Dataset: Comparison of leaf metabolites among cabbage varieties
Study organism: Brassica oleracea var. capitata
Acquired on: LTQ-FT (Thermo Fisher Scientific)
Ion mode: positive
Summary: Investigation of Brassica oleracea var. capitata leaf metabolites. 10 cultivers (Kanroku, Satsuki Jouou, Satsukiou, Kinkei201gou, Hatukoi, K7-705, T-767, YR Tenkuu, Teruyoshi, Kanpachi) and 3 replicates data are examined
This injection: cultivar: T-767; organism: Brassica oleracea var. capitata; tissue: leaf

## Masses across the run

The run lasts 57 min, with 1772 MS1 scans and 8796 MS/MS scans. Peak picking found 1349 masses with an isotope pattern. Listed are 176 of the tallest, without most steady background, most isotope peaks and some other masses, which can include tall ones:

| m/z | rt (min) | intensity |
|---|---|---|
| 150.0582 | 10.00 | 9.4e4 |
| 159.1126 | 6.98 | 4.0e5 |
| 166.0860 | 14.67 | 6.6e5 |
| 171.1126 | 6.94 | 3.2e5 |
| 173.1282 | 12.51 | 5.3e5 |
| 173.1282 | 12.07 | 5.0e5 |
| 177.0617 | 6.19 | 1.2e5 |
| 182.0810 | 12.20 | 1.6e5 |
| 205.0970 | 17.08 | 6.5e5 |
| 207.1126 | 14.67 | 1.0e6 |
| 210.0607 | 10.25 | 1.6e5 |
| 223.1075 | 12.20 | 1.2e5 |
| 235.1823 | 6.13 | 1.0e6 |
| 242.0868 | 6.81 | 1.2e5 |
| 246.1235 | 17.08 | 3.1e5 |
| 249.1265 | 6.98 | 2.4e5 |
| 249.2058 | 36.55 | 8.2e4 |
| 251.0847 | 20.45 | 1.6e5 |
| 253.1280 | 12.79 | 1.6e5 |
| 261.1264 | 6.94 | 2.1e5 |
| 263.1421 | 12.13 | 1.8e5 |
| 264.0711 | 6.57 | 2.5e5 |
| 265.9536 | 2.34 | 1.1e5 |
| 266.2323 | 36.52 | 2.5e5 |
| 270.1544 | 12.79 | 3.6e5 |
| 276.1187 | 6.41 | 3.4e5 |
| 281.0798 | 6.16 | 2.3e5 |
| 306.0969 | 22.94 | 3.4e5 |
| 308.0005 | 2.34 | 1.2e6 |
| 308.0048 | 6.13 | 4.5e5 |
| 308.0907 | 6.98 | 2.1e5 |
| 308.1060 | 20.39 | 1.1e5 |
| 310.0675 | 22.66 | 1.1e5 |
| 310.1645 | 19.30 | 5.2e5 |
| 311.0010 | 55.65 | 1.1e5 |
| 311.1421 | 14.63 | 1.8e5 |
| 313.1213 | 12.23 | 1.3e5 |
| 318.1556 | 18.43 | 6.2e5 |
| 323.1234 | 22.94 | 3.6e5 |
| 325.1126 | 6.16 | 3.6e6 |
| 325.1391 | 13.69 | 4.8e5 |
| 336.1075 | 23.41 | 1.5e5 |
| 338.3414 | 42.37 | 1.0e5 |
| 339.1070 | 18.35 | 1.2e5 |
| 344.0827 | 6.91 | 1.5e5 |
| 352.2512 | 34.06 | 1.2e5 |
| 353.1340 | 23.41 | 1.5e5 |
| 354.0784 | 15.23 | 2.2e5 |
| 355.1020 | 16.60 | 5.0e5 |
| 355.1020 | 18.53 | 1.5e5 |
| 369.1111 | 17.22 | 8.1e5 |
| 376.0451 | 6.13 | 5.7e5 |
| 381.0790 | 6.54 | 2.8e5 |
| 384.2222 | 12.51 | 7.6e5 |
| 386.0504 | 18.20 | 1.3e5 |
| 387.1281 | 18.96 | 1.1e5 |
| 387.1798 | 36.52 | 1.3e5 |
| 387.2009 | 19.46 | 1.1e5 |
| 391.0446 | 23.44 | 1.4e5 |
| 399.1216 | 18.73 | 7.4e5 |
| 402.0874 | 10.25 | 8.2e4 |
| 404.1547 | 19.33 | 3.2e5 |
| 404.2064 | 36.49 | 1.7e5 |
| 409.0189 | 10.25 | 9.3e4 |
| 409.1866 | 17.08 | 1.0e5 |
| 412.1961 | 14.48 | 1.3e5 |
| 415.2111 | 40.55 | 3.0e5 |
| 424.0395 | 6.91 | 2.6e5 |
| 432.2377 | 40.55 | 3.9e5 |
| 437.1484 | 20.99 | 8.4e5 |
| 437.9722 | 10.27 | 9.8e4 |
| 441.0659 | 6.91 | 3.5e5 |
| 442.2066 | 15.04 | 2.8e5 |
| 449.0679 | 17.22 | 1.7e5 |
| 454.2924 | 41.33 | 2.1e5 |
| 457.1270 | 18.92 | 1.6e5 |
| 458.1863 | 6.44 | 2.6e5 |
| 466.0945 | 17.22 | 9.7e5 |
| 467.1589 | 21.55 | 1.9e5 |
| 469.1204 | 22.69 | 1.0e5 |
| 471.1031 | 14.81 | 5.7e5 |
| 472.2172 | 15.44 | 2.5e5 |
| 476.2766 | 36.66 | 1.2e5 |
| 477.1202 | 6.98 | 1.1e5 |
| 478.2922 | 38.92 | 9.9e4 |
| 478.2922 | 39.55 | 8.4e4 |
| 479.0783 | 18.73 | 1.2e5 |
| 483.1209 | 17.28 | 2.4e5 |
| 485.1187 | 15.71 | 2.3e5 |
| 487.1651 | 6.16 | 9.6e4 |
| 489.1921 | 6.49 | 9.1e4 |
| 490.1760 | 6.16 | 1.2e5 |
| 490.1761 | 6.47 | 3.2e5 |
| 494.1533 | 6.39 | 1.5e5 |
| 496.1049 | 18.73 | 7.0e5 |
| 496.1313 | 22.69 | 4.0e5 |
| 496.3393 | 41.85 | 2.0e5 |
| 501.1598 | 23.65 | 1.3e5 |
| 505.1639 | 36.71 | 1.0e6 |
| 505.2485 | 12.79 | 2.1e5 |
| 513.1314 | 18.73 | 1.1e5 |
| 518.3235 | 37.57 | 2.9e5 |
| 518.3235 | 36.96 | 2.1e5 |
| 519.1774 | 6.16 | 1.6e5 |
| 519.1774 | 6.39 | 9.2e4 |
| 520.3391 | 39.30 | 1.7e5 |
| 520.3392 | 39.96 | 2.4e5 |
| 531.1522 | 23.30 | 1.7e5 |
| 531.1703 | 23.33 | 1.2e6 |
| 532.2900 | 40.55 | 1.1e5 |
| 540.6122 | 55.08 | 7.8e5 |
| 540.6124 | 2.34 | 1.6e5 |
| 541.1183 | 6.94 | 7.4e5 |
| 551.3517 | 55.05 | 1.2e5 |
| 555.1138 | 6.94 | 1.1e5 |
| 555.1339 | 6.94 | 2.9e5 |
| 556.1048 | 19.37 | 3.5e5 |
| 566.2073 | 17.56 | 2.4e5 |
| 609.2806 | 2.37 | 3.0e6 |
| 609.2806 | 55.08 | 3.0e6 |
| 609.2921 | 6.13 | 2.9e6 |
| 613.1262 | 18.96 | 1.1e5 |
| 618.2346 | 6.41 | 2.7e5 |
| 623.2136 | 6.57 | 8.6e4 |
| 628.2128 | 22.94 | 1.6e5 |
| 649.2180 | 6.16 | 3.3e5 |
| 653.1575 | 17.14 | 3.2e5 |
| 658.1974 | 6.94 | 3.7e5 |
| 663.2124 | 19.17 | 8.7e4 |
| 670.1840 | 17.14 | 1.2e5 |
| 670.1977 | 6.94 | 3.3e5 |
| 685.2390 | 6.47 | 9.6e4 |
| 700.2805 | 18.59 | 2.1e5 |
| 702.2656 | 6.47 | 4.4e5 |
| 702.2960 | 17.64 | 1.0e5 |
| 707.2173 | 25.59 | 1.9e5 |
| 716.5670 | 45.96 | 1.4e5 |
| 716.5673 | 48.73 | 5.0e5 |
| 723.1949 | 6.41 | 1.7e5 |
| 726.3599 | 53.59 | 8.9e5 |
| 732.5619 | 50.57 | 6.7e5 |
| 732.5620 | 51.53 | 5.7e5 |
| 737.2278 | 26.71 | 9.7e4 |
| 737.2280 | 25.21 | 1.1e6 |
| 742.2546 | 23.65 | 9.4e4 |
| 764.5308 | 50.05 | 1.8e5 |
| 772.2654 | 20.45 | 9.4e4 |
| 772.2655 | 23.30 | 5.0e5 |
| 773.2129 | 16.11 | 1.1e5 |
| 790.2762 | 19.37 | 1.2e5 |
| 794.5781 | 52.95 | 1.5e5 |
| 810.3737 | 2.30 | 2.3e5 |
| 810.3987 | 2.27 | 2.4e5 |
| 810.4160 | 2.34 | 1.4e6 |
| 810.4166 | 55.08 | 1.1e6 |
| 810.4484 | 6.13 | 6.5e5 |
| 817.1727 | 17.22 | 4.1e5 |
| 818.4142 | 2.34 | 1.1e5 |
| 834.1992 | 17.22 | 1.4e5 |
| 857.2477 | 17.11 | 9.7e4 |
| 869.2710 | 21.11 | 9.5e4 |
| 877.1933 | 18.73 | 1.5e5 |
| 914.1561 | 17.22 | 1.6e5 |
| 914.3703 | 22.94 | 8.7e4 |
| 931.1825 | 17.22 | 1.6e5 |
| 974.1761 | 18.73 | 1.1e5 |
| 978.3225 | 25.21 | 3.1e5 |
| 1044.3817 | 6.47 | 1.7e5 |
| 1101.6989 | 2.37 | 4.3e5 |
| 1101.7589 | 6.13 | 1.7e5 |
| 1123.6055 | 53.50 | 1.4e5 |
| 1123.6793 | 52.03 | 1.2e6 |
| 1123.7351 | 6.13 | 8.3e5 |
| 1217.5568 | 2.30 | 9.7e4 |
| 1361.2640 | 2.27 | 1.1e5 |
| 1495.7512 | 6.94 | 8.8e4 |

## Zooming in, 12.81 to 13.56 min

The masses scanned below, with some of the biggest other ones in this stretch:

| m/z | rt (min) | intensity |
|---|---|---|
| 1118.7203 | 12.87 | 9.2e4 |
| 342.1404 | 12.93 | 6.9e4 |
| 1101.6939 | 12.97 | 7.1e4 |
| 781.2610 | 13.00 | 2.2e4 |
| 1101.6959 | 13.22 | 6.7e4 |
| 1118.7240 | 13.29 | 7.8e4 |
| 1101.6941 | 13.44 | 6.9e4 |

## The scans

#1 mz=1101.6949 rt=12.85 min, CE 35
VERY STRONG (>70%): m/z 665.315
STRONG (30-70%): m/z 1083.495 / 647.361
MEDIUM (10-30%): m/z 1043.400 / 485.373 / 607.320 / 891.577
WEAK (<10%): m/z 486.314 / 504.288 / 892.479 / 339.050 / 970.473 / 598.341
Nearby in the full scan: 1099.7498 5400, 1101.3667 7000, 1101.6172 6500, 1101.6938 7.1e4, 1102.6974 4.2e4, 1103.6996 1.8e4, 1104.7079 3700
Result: Tentatively Aureobasidin A, CCC(C)C1NC(=O)C2CCCN2C(=O)C(Cc2ccccc2)N(C)C(=O)C(Cc2ccccc2)NC(=O)C(C(C)C)N(C)C(=O)C(C(C)CC)OC(=O)C(C(C)(C)O)N(C)C(=O)C(CC(C)C)NC(=O)C(C(C)C)N(C)C1=O or a related isomer (C60H92N8O11, [M+H]+). A better scan would help confirm this.
Annotated peaks:
  m/z 892.479 C46H66N7O11+

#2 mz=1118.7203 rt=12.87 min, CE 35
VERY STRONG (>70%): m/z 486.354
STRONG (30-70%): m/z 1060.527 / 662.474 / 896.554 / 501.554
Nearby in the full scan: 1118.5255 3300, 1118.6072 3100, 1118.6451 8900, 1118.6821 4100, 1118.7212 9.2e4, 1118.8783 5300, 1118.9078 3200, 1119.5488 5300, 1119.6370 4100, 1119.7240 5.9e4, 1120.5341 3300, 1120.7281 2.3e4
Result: Ion formula probably C60H96N9O11+. Another ion of the same compound would help confirm this.

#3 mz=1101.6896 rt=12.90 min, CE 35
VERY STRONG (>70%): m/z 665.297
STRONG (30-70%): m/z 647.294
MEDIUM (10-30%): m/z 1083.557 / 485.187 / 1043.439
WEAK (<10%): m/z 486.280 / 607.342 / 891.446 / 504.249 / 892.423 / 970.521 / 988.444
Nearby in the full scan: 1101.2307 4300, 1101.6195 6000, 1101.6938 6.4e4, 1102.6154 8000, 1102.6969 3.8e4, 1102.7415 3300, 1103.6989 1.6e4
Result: Tentatively Aureobasidin A, CCC(C)C1NC(=O)C2CCCN2C(=O)C(Cc2ccccc2)N(C)C(=O)C(Cc2ccccc2)NC(=O)C(C(C)C)N(C)C(=O)C(C(C)CC)OC(=O)C(C(C)(C)O)N(C)C(=O)C(CC(C)C)NC(=O)C(C(C)C)N(C)C1=O or a related isomer (C60H92N8O11, [M+H]+). A better scan would help confirm this.

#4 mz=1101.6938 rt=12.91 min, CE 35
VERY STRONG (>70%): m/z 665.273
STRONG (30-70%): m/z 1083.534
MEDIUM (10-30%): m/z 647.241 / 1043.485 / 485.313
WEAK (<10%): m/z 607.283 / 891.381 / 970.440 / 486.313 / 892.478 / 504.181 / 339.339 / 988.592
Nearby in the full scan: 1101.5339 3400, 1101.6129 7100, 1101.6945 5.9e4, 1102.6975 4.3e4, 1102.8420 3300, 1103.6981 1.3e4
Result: Tentatively Aureobasidin A, CCC(C)C1NC(=O)C2CCCN2C(=O)C(Cc2ccccc2)N(C)C(=O)C(Cc2ccccc2)NC(=O)C(C(C)C)N(C)C(=O)C(C(C)CC)OC(=O)C(C(C)(C)O)N(C)C(=O)C(CC(C)C)NC(=O)C(C(C)C)N(C)C1=O or a related isomer (C60H92N8O11, [M+H]+).
Annotated peaks:
  m/z 892.478 C46H66N7O11+
  m/z 339.339 C21H43N2O+

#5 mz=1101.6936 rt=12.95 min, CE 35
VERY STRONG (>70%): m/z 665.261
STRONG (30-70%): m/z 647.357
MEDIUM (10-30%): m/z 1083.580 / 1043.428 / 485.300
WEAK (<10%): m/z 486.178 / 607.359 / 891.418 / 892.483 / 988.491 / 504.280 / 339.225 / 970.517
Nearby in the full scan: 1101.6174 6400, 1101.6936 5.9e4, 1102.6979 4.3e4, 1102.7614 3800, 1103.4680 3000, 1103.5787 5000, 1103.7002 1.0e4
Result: Tentatively Aureobasidin A, CCC(C)C1NC(=O)C2CCCN2C(=O)C(Cc2ccccc2)N(C)C(=O)C(Cc2ccccc2)NC(=O)C(C(C)C)N(C)C(=O)C(C(C)CC)OC(=O)C(C(C)(C)O)N(C)C(=O)C(CC(C)C)NC(=O)C(C(C)C)N(C)C1=O or a related isomer (C60H92N8O11, [M+H]+). A better scan would help confirm this.
Annotated peaks:
  m/z 892.483 C46H66N7O11+

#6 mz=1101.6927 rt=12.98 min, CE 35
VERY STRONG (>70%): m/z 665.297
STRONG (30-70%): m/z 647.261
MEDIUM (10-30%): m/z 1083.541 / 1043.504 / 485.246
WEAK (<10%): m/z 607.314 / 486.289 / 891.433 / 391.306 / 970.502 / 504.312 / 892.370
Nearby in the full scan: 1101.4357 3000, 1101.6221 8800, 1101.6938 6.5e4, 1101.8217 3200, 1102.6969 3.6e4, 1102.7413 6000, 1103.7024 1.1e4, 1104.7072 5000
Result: Ion formula probably C60H93N8O11+.
Candidates for C60H92N8O11 [M+H]+, with the chance of each:
  29% Aureobasidin A, CCC(C)C1NC(=O)C2CCCN2C(=O)C(Cc2ccccc2)N(C)C(=O)C(Cc2ccccc2)NC(=O)C(C(C)C)N(C)C(=O)C(C(C)CC)OC(=O)C(C(C)(C)O)N(C)C(=O)C(CC(C)C)NC(=O)C(C(C)C)N(C)C1=O
  71% other

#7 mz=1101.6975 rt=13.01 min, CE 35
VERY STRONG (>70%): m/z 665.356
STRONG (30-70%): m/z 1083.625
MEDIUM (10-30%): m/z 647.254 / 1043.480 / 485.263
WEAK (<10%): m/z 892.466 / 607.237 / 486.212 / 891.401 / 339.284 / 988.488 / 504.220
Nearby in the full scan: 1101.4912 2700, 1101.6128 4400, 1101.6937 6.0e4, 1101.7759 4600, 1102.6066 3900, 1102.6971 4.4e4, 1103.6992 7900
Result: Tentatively Aureobasidin A, CCC(C)C1NC(=O)C2CCCN2C(=O)C(Cc2ccccc2)N(C)C(=O)C(Cc2ccccc2)NC(=O)C(C(C)C)N(C)C(=O)C(C(C)CC)OC(=O)C(C(C)(C)O)N(C)C(=O)C(CC(C)C)NC(=O)C(C(C)C)N(C)C1=O or a related isomer (C60H92N8O11, [M+H]+). A better scan would help confirm this.

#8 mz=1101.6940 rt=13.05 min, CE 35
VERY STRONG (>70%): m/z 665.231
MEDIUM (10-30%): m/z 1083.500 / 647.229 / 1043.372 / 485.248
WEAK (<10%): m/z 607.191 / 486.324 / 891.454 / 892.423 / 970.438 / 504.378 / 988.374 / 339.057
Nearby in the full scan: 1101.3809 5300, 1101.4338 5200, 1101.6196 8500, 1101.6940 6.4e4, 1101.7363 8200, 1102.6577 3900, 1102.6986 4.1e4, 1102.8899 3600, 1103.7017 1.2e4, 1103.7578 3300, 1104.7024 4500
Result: Tentatively Aureobasidin A, CCC(C)C1NC(=O)C2CCCN2C(=O)C(Cc2ccccc2)N(C)C(=O)C(Cc2ccccc2)NC(=O)C(C(C)C)N(C)C(=O)C(C(C)CC)OC(=O)C(C(C)(C)O)N(C)C(=O)C(CC(C)C)NC(=O)C(C(C)C)N(C)C1=O or a related isomer (C60H92N8O11, [M+H]+). Class: Peptidomimetics. A better scan would help confirm this.
Annotated peaks:
  m/z 891.454 C45H63N8O11+
  m/z 665.231 C30H33N8O10+

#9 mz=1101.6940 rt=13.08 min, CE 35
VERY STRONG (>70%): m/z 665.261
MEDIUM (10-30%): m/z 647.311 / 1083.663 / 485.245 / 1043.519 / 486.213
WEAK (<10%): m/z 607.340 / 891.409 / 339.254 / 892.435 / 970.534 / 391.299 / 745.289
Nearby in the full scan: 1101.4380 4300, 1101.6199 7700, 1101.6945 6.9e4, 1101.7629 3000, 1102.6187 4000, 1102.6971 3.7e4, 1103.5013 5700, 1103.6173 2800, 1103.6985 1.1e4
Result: Tentatively Aureobasidin A, CCC(C)C1NC(=O)C2CCCN2C(=O)C(Cc2ccccc2)N(C)C(=O)C(Cc2ccccc2)NC(=O)C(C(C)C)N(C)C(=O)C(C(C)CC)OC(=O)C(C(C)(C)O)N(C)C(=O)C(CC(C)C)NC(=O)C(C(C)C)N(C)C1=O or a related isomer (C60H92N8O11, [M+H]+). A better scan would help confirm this.
Annotated peaks:
  m/z 665.261 C32H37N6O10+

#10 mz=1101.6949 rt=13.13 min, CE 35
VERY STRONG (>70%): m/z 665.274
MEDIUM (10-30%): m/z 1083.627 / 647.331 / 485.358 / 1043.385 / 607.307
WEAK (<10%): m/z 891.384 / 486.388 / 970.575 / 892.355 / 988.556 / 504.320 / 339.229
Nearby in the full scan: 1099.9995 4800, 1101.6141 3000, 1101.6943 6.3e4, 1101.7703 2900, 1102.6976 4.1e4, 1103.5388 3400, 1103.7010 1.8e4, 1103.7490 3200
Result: Tentatively Aureobasidin A, CCC(C)C1NC(=O)C2CCCN2C(=O)C(Cc2ccccc2)N(C)C(=O)C(Cc2ccccc2)NC(=O)C(C(C)C)N(C)C(=O)C(C(C)CC)OC(=O)C(C(C)(C)O)N(C)C(=O)C(CC(C)C)NC(=O)C(C(C)C)N(C)C1=O or a related isomer (C60H92N8O11, [M+H]+).

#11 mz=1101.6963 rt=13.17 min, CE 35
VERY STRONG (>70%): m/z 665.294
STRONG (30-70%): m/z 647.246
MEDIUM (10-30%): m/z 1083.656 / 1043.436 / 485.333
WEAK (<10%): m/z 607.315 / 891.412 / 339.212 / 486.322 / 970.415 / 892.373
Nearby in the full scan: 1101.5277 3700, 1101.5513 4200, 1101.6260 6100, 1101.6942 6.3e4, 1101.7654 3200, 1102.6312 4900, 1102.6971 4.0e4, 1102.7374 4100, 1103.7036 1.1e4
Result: Tentatively Aureobasidin A, CCC(C)C1NC(=O)C2CCCN2C(=O)C(Cc2ccccc2)N(C)C(=O)C(Cc2ccccc2)NC(=O)C(C(C)C)N(C)C(=O)C(C(C)CC)OC(=O)C(C(C)(C)O)N(C)C(=O)C(CC(C)C)NC(=O)C(C(C)C)N(C)C1=O or a related isomer (C60H92N8O11, [M+H]+). Class: Peptidomimetics. A better scan would help confirm this.

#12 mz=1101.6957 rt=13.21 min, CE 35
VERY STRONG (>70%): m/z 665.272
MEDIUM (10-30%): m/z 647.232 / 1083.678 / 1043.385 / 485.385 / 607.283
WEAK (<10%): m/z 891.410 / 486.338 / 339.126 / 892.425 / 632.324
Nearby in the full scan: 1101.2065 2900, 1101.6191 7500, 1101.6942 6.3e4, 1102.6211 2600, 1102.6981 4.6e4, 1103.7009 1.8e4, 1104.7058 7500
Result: Tentatively Aureobasidin A, CCC(C)C1NC(=O)C2CCCN2C(=O)C(Cc2ccccc2)N(C)C(=O)C(Cc2ccccc2)NC(=O)C(C(C)C)N(C)C(=O)C(C(C)CC)OC(=O)C(C(C)(C)O)N(C)C(=O)C(CC(C)C)NC(=O)C(C(C)C)N(C)C1=O or a related isomer (C60H92N8O11, [M+H]+). A better scan would help confirm this.
Annotated peaks:
  m/z 1083.678 C60H91N8O10+
  m/z 647.232 C33H35N4O10+

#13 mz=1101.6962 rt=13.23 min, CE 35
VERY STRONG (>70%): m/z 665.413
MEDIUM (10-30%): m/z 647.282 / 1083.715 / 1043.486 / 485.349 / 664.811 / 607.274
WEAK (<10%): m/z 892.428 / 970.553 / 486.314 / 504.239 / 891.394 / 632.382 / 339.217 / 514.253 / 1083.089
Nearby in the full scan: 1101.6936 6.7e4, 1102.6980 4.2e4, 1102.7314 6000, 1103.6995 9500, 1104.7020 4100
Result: Tentatively Aureobasidin A, CCC(C)C1NC(=O)C2CCCN2C(=O)C(Cc2ccccc2)N(C)C(=O)C(Cc2ccccc2)NC(=O)C(C(C)C)N(C)C(=O)C(C(C)CC)OC(=O)C(C(C)(C)O)N(C)C(=O)C(CC(C)C)NC(=O)C(C(C)C)N(C)C1=O or a related isomer (C60H92N8O11, [M+H]+). A better scan would help confirm this.
Annotated peaks:
  m/z 970.553 C54H76N5O11+

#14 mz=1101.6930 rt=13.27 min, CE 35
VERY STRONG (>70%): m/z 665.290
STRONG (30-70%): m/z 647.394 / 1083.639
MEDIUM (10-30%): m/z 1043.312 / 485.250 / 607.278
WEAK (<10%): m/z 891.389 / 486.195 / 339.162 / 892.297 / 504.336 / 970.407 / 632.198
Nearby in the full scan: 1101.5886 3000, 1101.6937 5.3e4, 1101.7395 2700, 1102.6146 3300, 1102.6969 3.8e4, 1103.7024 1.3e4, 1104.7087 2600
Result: Tentatively Aureobasidin A, CCC(C)C1NC(=O)C2CCCN2C(=O)C(Cc2ccccc2)N(C)C(=O)C(Cc2ccccc2)NC(=O)C(C(C)C)N(C)C(=O)C(C(C)CC)OC(=O)C(C(C)(C)O)N(C)C(=O)C(CC(C)C)NC(=O)C(C(C)C)N(C)C1=O or a related isomer (C60H92N8O11, [M+H]+). A better scan would help confirm this.
Annotated peaks:
  m/z 632.198 C31H30N5O10+

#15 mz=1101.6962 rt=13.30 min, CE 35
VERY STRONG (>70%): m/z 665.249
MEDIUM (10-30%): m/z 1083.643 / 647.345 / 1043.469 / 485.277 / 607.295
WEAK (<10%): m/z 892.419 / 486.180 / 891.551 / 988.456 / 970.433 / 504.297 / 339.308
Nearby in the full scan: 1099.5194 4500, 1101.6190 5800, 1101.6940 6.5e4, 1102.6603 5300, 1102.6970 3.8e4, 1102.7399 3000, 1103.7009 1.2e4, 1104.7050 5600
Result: Tentatively Aureobasidin A, CCC(C)C1NC(=O)C2CCCN2C(=O)C(Cc2ccccc2)N(C)C(=O)C(Cc2ccccc2)NC(=O)C(C(C)C)N(C)C(=O)C(C(C)CC)OC(=O)C(C(C)(C)O)N(C)C(=O)C(CC(C)C)NC(=O)C(C(C)C)N(C)C1=O or a related isomer (C60H92N8O11, [M+H]+).
Annotated peaks:
  m/z 665.249 C33H37N4O11+
  m/z 339.308 C25H39+

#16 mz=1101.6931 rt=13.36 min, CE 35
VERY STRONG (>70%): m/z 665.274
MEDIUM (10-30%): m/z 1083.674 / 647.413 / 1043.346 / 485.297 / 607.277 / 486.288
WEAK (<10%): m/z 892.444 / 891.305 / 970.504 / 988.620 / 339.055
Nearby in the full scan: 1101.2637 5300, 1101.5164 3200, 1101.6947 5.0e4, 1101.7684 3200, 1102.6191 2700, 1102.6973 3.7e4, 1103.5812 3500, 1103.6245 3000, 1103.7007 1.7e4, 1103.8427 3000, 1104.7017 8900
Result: Tentatively Aureobasidin A, CCC(C)C1NC(=O)C2CCCN2C(=O)C(Cc2ccccc2)N(C)C(=O)C(Cc2ccccc2)NC(=O)C(C(C)C)N(C)C(=O)C(C(C)CC)OC(=O)C(C(C)(C)O)N(C)C(=O)C(CC(C)C)NC(=O)C(C(C)C)N(C)C1=O or a related isomer (C60H92N8O11, [M+H]+). A better scan would help confirm this.

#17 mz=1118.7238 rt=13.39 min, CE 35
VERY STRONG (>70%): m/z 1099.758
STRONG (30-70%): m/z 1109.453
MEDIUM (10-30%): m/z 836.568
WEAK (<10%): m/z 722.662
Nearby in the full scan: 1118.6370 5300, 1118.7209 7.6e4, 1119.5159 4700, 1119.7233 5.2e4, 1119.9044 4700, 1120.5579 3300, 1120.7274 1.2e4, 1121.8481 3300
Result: Ion formula probably C60H96N9O11+. Another ion of the same compound would help confirm this. Some main peaks are unassigned, so the spectrum may be mixed.

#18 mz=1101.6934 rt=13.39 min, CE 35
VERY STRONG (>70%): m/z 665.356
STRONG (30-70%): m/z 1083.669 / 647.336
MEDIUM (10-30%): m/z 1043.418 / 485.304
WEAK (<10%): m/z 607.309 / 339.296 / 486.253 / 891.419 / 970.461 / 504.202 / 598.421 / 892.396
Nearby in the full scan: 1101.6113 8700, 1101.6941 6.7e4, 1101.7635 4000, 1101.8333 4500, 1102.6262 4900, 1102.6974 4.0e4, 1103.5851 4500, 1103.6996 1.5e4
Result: Tentatively Aureobasidin A, CCC(C)C1NC(=O)C2CCCN2C(=O)C(Cc2ccccc2)N(C)C(=O)C(Cc2ccccc2)NC(=O)C(C(C)C)N(C)C(=O)C(C(C)CC)OC(=O)C(C(C)(C)O)N(C)C(=O)C(CC(C)C)NC(=O)C(C(C)C)N(C)C1=O or a related isomer (C60H92N8O11, [M+H]+). A better scan would help confirm this.
Annotated peaks:
  m/z 339.296 C16H35N8+

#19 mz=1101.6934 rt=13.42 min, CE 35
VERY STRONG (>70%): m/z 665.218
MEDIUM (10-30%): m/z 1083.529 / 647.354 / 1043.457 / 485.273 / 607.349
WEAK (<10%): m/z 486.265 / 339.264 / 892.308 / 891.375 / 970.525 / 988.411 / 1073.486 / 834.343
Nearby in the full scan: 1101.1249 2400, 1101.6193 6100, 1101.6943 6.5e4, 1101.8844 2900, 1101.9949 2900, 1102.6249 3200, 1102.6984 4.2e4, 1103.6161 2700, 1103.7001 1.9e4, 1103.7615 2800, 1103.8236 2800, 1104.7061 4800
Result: Tentatively Aureobasidin A, CCC(C)C1NC(=O)C2CCCN2C(=O)C(Cc2ccccc2)N(C)C(=O)C(Cc2ccccc2)NC(=O)C(C(C)C)N(C)C(=O)C(C(C)CC)OC(=O)C(C(C)(C)O)N(C)C(=O)C(CC(C)C)NC(=O)C(C(C)C)N(C)C1=O or a related isomer (C60H92N8O11, [M+H]+). A better scan would help confirm this.
Annotated peaks:
  m/z 665.218 C31H33N6O11+

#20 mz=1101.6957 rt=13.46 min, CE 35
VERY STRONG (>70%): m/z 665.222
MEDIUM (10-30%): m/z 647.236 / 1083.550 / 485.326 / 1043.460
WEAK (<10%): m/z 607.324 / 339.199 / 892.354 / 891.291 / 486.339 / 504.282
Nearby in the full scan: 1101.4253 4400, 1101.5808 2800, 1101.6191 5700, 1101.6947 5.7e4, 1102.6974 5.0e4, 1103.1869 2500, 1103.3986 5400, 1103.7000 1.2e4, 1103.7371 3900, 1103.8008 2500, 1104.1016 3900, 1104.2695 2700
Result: Tentatively Aureobasidin A, CCC(C)C1NC(=O)C2CCCN2C(=O)C(Cc2ccccc2)N(C)C(=O)C(Cc2ccccc2)NC(=O)C(C(C)C)N(C)C(=O)C(C(C)CC)OC(=O)C(C(C)(C)O)N(C)C(=O)C(CC(C)C)NC(=O)C(C(C)C)N(C)C1=O or a related isomer (C60H92N8O11, [M+H]+). Class: Peptidomimetics. A better scan would help confirm this.
Annotated peaks:
  m/z 665.222 C31H33N6O11+

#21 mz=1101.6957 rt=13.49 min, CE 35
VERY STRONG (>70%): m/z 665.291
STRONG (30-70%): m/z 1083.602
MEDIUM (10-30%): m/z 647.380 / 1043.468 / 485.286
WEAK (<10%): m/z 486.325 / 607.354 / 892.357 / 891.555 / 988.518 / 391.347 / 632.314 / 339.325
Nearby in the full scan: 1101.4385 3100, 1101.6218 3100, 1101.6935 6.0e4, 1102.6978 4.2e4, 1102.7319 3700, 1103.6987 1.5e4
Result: Tentatively Aureobasidin A, CCC(C)C1NC(=O)C2CCCN2C(=O)C(Cc2ccccc2)N(C)C(=O)C(Cc2ccccc2)NC(=O)C(C(C)C)N(C)C(=O)C(C(C)CC)OC(=O)C(C(C)(C)O)N(C)C(=O)C(CC(C)C)NC(=O)C(C(C)C)N(C)C1=O or a related isomer (C60H92N8O11, [M+H]+). A better scan would help confirm this.

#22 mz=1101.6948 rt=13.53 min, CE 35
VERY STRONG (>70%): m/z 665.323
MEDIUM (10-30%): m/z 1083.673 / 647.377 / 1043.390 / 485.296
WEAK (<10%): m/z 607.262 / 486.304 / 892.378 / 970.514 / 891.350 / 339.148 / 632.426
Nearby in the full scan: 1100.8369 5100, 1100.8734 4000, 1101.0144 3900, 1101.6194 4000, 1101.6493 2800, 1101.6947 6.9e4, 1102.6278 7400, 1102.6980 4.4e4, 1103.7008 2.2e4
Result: Tentatively Aureobasidin A, CCC(C)C1NC(=O)C2CCCN2C(=O)C(Cc2ccccc2)N(C)C(=O)C(Cc2ccccc2)NC(=O)C(C(C)C)N(C)C(=O)C(C(C)CC)OC(=O)C(C(C)(C)O)N(C)C(=O)C(CC(C)C)NC(=O)C(C(C)C)N(C)C1=O or a related isomer (C60H92N8O11, [M+H]+). A better scan would help confirm this.

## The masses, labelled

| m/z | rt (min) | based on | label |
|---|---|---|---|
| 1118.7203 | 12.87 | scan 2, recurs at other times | tentatively C60H96N9O11+ (perhaps background, or a peak's tail) |
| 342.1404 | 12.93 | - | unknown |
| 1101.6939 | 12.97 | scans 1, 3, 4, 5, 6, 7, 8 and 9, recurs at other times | tentatively Aureobasidin A or an isomer, C60H92N8O11 [M+H]+ (perhaps background, or a peak's tail) |
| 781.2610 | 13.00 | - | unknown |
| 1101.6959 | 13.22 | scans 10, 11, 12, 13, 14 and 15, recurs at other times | tentatively Aureobasidin A or an isomer, C60H92N8O11 [M+H]+ (perhaps background, or a peak's tail) |
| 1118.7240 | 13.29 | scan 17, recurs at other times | tentatively C60H96N9O11+ (the spectrum may be mixed) (perhaps background, or a peak's tail) |
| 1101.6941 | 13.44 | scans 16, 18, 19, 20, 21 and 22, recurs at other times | tentatively Aureobasidin A or an isomer, C60H92N8O11 [M+H]+ (perhaps background, or a peak's tail) |